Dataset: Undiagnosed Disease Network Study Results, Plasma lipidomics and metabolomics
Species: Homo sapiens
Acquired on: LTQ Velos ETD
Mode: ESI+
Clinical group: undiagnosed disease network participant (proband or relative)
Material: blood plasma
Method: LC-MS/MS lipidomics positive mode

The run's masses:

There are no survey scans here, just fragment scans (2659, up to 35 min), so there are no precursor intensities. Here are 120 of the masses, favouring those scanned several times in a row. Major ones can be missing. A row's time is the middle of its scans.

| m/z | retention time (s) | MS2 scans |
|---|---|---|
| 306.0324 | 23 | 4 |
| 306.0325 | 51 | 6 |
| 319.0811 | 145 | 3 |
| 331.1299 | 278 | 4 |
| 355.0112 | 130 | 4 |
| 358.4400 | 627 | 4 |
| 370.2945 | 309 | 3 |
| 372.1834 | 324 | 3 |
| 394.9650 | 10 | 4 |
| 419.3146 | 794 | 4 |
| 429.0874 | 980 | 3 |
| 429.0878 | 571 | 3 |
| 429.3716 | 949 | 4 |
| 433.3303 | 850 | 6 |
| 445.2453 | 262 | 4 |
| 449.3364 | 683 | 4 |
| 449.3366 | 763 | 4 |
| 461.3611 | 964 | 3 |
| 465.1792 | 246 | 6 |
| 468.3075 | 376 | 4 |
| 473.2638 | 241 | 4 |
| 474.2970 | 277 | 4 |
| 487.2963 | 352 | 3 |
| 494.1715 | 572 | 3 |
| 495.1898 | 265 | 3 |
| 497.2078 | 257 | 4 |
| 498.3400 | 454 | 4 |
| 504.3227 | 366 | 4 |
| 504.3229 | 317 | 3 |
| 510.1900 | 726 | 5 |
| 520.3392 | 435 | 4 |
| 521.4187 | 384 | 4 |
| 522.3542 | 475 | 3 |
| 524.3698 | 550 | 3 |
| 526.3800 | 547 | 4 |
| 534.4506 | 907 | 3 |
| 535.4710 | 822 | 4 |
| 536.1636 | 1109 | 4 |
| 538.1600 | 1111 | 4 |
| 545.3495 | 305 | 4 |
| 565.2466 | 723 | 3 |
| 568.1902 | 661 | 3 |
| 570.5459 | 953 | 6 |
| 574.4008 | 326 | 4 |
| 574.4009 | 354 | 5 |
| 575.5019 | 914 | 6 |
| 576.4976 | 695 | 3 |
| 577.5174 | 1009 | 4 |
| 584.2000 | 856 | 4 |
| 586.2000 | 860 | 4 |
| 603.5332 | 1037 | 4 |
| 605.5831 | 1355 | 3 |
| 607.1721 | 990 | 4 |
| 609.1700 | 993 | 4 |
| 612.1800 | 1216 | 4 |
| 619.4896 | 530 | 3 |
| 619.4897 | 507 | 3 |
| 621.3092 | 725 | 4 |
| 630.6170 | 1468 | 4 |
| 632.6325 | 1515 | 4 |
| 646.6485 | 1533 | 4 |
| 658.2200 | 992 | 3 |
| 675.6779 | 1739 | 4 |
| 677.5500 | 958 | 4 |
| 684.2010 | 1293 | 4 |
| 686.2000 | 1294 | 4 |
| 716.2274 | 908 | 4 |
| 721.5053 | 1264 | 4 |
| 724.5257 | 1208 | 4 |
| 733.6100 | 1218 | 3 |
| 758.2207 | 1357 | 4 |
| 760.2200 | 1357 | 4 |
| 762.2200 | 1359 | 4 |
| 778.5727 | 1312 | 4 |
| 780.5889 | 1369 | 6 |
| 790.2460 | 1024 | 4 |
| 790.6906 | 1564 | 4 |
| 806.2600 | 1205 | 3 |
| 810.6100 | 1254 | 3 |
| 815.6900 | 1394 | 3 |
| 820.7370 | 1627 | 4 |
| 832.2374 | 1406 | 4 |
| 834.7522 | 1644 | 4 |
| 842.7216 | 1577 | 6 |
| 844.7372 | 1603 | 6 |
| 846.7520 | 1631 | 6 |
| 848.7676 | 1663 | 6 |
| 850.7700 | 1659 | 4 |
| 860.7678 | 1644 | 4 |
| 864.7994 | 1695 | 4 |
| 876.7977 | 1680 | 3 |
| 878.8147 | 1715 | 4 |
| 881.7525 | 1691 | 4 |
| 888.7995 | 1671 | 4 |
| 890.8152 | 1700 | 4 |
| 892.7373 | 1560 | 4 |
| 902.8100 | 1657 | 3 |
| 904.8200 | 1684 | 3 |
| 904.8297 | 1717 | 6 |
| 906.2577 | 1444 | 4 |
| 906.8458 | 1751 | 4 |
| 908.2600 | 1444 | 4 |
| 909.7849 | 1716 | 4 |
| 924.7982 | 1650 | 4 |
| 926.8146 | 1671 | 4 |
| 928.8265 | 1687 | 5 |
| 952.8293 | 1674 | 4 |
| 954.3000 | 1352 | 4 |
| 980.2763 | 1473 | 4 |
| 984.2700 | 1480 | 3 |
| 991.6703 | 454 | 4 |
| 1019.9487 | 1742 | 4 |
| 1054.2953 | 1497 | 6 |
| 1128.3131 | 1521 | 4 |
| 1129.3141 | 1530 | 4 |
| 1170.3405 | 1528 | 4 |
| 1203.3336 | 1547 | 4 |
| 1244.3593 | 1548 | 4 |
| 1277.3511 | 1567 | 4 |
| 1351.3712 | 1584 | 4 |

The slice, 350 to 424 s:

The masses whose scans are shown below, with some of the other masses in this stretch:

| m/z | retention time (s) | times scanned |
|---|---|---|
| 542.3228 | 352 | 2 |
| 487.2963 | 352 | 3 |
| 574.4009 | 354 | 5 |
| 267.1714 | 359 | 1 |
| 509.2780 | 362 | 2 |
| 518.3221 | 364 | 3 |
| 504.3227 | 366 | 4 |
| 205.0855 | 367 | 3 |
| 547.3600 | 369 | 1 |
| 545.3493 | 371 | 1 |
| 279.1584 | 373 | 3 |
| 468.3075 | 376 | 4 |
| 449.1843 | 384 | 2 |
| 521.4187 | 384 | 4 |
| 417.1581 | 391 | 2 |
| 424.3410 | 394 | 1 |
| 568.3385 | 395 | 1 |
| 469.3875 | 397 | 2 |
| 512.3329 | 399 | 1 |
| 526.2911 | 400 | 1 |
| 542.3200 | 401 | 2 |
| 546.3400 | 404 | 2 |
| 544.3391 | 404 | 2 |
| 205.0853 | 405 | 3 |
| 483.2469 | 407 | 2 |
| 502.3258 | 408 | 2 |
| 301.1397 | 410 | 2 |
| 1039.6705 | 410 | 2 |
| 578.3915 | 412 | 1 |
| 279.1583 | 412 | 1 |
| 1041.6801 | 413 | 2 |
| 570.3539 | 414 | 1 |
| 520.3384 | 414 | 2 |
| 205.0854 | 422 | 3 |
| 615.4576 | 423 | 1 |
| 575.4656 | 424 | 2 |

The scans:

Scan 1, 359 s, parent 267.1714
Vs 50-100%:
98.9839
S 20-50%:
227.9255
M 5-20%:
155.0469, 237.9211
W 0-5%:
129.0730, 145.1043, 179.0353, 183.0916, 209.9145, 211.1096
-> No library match. Candidate ion formulas, none certain: C12H28O4P+, score 0.51. Top candidate: [M+H]+ of C12H27O4P. If C12H28O4P+: fragments: 155.0469 C4H12O4P+, 98.9839 H4O4P+.

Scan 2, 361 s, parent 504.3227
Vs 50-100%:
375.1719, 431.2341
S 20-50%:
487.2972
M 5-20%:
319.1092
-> Best ion formula, uncertain: C29H47NO4P+.
Ranked candidates for C29H43O4P [M+NH4]+: CC(C)(C)c1cc2c(c(C(C)(C)C)c1)OP(=O)(O)Oc1c(cc(C(C)(C)C)cc1C(C)(C)C)C2: 0.47 | other: 0.53
Assigned peaks: 487.2972 C29H44O4P+ | 431.2341 C25H36O4P+ | 375.1719 C21H28O4P+ | 319.1092 C17H20O4P+

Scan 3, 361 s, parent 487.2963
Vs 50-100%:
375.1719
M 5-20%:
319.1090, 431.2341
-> [M+H]+ of C29H43O4P; best candidate, uncertain: CC(C)(C)c1cc2c(c(C(C)(C)C)c1)OP(=O)(O)Oc1c(cc(C(C)(C)C)cc1C(C)(C)C)C2. Likely class: Organic phosphoric acids and derivatives.
Ranked candidates for C29H43O4P [M+H]+: CC(C)(C)c1cc2c(c(C(C)(C)C)c1)OP(=O)(O)Oc1c(cc(C(C)(C)C)cc1C(C)(C)C)C2: 0.53 | CC(C)(C)c1ccc2c(C(C)(C)C)c1Cc1c(C(C)(C)C)ccc(c1C(C)(C)C)OP(=O)(O)O2: 0.04 | COP1(=O)Oc2c(cc(C(C)(C)C)cc2C(C)(C)C)-c2cc(C(C)(C)C)cc(C(C)(C)C)c2O1: 0.04 | CC(C)(C)c1cc2c(c(C(C)(C)C)c1)Cc1c(cc(C(C)(C)C)cc1C(C)(C)C)OP(=O)(O)O2: 0.04 | other: 0.35
Assigned peaks: 431.2341 C25H36O4P+ | 375.1719 C21H28O4P+ | 319.1090 C17H20O4P+

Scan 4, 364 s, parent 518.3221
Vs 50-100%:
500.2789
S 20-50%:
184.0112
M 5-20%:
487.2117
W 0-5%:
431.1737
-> The ion is C26H49NO7P+. A better scan would help confirm this. Some main peaks are unassigned, so the spectrum may be mixed.

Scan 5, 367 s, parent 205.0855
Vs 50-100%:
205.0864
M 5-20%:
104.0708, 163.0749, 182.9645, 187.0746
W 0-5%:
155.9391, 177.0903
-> Best ion formula, uncertain: C12H13O3+.
Ranked candidates: 7,8-dihydroxy-3,5,7-trimethyl-8H-isochromen-6-one, CC1=CC2=C(C)C(=O)C(C)(O)C(O)C2=CO1 as [M+H-H2O]+: 0.22 | C=C1C(=O)C(C)=C(C)C(=O)C1=CC(C)=O as [M+H]+: 0.13 | 3-propanoyl-6,7-dihydrochromen-2-one, CCC(=O)c1cc2c(oc1=O)=CCCC=2 as [M+H]+: 0.08 | 1-(2-ethyl-5-hydroxy-1-benzofuran-4-yl)ethanone, CCc1cc2c(C(C)=O)c(O)ccc2o1 as [M+H]+: 0.04 | other: 0.53
Assigned peaks: 205.0864 C12H13O3+ (precursor) | 187.0746 C12H11O2+ | 177.0903 C11H13O2+ | 163.0749 C10H11O2+

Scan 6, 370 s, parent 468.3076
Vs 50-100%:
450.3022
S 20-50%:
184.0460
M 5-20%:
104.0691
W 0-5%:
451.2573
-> The ion is C22H47NO7P+. A better scan would help confirm this.

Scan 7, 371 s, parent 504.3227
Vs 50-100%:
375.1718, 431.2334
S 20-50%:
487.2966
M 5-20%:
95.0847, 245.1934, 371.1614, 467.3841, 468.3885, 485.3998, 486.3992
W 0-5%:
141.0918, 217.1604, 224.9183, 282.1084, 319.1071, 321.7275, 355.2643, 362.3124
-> Best ion formula, uncertain: C29H47NO4P+. A better scan would help confirm this.
Ranked candidates for C29H43O4P [M+NH4]+: CC(C)(C)c1cc2c(c(C(C)(C)C)c1)OP(=O)(O)Oc1c(cc(C(C)(C)C)cc1C(C)(C)C)C2: 0.32 | other: 0.68
Assigned peaks: 487.2966 C29H44O4P+ | 431.2334 C25H36O4P+ | 375.1718 C21H28O4P+ | 95.0847 C7H11+

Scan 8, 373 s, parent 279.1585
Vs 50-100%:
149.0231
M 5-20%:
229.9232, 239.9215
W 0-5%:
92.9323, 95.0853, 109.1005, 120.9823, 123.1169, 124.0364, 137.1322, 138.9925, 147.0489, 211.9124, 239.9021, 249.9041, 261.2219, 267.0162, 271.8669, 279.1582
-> Ion C16H23O4+, likely [M+H]+ of C16H22O4; structure open. Likely class: Benzene and substituted derivatives.
Assigned peaks: 279.1582 C16H23O4+ (precursor) | 149.0231 C8H5O3+

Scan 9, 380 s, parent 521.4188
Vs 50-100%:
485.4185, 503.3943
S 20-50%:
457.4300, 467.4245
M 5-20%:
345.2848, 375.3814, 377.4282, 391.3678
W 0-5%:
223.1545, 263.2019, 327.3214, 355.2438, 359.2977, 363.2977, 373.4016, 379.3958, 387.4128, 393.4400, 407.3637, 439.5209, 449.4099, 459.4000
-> Best ion formula, uncertain: C32H57O5+. A better scan would help confirm this. Some main peaks are unassigned, so the spectrum may be mixed.

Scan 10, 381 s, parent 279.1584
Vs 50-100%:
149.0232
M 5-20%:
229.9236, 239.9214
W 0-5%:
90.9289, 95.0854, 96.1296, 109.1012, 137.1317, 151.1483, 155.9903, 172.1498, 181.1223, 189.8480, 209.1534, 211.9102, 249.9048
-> Ion C16H23O4+, likely [M+H]+ of C16H22O4; structure open. Likely class: Benzene and substituted derivatives.
Assigned peaks: 149.0232 C8H5O3+

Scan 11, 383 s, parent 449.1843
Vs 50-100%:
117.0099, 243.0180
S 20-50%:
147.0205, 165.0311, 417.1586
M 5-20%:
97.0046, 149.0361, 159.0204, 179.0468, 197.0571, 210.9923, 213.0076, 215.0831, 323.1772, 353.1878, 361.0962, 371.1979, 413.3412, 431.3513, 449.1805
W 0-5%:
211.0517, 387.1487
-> Best ion formula, uncertain: C20H35O7P2+.
Assigned peaks: 449.1805 C20H35O7P2+ (precursor) | 417.1586 C19H31O6P2+ | 387.1487 C18H29O5P2+ | 361.0962 C15H23O6P2+ | 353.1878 C19H30O4P+ | 323.1772 C18H28O3P+ | 243.0180 C6H13O6P2+ | 215.0831 C10H16O3P+ | 213.0076 C5H11O5P2+ | 211.0517 C10H12O3P+ | 210.9923 C5H9O5P2+ | 179.0468 C6H12O4P+ | 165.0311 C5H10O4P+ | 159.0204 C6H8O3P+ | 149.0361 C5H10O3P+ | 147.0205 C5H8O3P+ | 97.0046 CH6O3P+

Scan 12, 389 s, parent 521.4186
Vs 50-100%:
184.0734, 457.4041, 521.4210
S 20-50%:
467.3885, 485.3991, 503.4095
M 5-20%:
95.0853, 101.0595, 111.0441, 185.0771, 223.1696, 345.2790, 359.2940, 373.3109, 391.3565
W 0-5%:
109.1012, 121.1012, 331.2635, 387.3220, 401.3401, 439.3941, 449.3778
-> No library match. No confident formula. Neutral losses: H2O to 503.4095, 2 H2O to 485.3991, 3 H2O to 467.3885, CH2O2 + H2O to 457.4041. By mass alone: 111.0441 C6H7O2+, 101.0595 C5H9O2+, 95.0853 C7H11+.

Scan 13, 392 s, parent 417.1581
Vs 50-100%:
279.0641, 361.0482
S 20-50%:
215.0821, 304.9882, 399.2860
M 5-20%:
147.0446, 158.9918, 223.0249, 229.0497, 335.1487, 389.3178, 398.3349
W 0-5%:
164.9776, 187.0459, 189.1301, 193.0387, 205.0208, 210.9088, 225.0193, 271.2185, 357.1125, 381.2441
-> Best ion formula, uncertain: C19H31O6P2+. A better scan would help confirm this. Some main peaks are unassigned, so the spectrum may be mixed.

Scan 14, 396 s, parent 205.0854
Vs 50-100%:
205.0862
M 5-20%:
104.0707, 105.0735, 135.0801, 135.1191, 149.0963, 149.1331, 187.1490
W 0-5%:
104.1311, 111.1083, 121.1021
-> Best ion formula, uncertain: C12H13O3+.

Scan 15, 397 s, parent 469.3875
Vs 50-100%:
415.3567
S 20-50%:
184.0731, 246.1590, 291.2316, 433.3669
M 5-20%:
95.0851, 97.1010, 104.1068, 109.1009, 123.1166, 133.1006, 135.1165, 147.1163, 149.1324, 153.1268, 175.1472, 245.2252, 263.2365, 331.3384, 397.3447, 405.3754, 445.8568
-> Best ion formula, uncertain: C28H53O5+.
Assigned peaks: 433.3669 C28H49O3+ | 415.3567 C28H47O2+ | 263.2365 C18H31O+ | 175.1472 C13H19+ | 153.1268 C10H17O+ | 149.1324 C11H17+ | 147.1163 C11H15+ | 135.1165 C10H15+ | 133.1006 C10H13+ | 123.1166 C9H15+ | 109.1009 C8H13+ | 97.1010 C7H13+ | 95.0851 C7H11+

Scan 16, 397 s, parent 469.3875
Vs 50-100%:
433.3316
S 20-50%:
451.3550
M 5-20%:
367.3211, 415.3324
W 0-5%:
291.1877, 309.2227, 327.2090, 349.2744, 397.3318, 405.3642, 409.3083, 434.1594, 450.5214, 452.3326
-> Best ion formula, uncertain: C28H53O5+. A better scan would help confirm this. Some main peaks are unassigned, so the spectrum may be mixed.

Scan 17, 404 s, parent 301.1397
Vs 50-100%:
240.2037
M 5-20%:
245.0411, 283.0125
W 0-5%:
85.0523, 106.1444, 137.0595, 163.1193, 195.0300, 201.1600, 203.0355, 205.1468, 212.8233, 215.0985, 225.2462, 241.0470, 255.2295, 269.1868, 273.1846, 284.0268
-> Best ion formula, uncertain: C16H22NaO4+. A better scan would help confirm this. Some main peaks are unassigned, so the spectrum may be mixed.

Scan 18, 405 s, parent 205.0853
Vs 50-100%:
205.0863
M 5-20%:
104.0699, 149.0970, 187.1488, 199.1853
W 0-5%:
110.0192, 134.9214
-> Best ion formula, uncertain: C12H13O3+. A better scan would help confirm this.

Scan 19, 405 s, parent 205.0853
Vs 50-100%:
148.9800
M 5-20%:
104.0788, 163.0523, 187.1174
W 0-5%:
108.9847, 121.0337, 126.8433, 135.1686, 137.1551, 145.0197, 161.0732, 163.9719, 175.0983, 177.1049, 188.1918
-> Best ion formula, uncertain: C12H13O3+. A better scan would help confirm this. Some main peaks are unassigned, so the spectrum may be mixed.

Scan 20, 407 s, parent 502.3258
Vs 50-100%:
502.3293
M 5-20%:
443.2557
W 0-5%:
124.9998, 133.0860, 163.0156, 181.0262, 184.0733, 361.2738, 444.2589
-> Best ion formula, uncertain: C26H49NO6P+.
Assigned peaks: 502.3293 C26H49NO6P+ (precursor) | 443.2557 C23H40O6P+ | 361.2738 C23H37O3+ | 184.0733 C5H15NO4P+ | 181.0262 C5H10O5P+ | 163.0156 C5H8O4P+ | 124.9998 C2H6O4P+

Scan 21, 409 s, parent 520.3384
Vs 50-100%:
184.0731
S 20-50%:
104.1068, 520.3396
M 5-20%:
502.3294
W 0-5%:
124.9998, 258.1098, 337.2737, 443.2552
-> LPC 18:2, C26H50NO7P, [M+H]+; lysophosphatidylcholine by its class-specific fragments. Double-bond position and branching are not determined.
Assigned peaks: 520.3396 C26H51NO7P+ (precursor) | 502.3294 C26H49NO6P+ | 184.0731 C5H15NO4P+ | 104.1068 C5H14NO+

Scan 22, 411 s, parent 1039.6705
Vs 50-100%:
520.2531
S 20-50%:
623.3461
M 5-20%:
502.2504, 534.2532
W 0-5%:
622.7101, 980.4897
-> Elutes with scan 21, and the two masses fit one molecule, C26H50NO7P, as [M+H]+ there and [2M+H]+ here. So this ion is probably C52H101N2O14P2+.

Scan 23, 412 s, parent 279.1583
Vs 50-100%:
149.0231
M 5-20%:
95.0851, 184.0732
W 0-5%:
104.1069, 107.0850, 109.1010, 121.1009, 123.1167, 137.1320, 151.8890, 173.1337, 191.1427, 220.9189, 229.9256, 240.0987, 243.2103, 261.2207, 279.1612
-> Tentatively Dibutyl phthalate, CCCCOC(=O)c1ccccc1C(=O)OCCCC or a related isomer (C16H22O4, [M+H]+). Likely class: Benzene and substituted derivatives.
Assigned peaks: 279.1612 C16H23O4+ (precursor) | 149.0231 C8H5O3+ | 109.1010 C8H13+ | 95.0851 C7H11+

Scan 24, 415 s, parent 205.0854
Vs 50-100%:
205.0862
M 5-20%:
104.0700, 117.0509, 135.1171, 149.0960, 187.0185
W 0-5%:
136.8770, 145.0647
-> Best ion formula, uncertain: C12H13O3+.

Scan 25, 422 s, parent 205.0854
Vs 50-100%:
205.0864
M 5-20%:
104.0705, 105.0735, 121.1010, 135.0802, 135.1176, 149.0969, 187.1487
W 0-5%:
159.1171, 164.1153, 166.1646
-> Best ion formula, uncertain: C12H13O3+.

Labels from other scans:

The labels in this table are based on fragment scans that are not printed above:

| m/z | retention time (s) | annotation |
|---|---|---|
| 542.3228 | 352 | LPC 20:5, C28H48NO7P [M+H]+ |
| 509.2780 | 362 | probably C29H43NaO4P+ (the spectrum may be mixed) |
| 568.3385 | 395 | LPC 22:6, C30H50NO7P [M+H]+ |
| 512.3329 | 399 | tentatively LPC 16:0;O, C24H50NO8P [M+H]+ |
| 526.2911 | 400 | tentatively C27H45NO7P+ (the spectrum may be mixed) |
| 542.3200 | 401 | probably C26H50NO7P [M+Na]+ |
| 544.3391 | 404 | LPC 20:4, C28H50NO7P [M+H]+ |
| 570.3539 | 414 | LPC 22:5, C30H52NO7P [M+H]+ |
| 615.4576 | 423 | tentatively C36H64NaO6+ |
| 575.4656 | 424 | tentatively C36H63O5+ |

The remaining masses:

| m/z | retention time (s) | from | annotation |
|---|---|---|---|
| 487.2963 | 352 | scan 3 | tentatively CC(C)(C)c1cc2c(c(C(C)(C)C)c1)OP(=O)(O)Oc1c(cc(C(C)(C)C)cc1C(C)(C)C)C2, C29H43O4P [M+H]+, usually a lab contaminant |
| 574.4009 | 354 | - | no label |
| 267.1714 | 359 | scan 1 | no label |
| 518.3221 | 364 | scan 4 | probably C26H49NO7P+ (the spectrum may be mixed) |
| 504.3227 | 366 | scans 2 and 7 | tentatively C29H47NO4P+ |
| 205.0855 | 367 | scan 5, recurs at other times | tentatively C12H13O3+ (perhaps background, or a peak's tail) |
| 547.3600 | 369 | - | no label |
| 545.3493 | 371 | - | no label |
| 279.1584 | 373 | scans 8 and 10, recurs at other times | probably C16H22O4 [M+H]+ (perhaps background, or a peak's tail) |
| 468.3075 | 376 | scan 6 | probably C22H47NO7P+ |
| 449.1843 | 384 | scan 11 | tentatively C20H35O7P2+ |
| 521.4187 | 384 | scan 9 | tentatively C32H57O5+ (the spectrum may be mixed) |
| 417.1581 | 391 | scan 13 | tentatively C19H31O6P2+ (the spectrum may be mixed) |
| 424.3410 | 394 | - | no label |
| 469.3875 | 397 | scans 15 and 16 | tentatively C28H53O5+ |
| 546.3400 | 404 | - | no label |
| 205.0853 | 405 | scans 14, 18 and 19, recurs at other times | tentatively C12H13O3+ (perhaps background, or a peak's tail) |
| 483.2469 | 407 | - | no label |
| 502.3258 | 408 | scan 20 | tentatively C26H49NO6P+ |
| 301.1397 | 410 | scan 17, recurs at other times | tentatively C16H22NaO4+ (the spectrum may be mixed) (perhaps background, or a peak's tail) |
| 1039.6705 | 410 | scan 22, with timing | probably [2M+H]+ of the molecule that gives 520.3384 (LPC 18:2) |
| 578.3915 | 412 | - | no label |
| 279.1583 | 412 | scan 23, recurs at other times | tentatively Dibutyl phthalate or an isomer, C16H22O4 [M+H]+, usually a lab contaminant (perhaps background, or a peak's tail) |
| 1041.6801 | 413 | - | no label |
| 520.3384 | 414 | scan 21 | LPC 18:2, C26H50NO7P [M+H]+ |
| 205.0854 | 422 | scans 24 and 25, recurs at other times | tentatively C12H13O3+ (perhaps background, or a peak's tail) |

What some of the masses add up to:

- At 414 s, 2 masses probably come from one molecule, LPC 18:2 (C26H50NO7P): 520.3384 [M+H]+ and 1039.6705 [2M+H]+.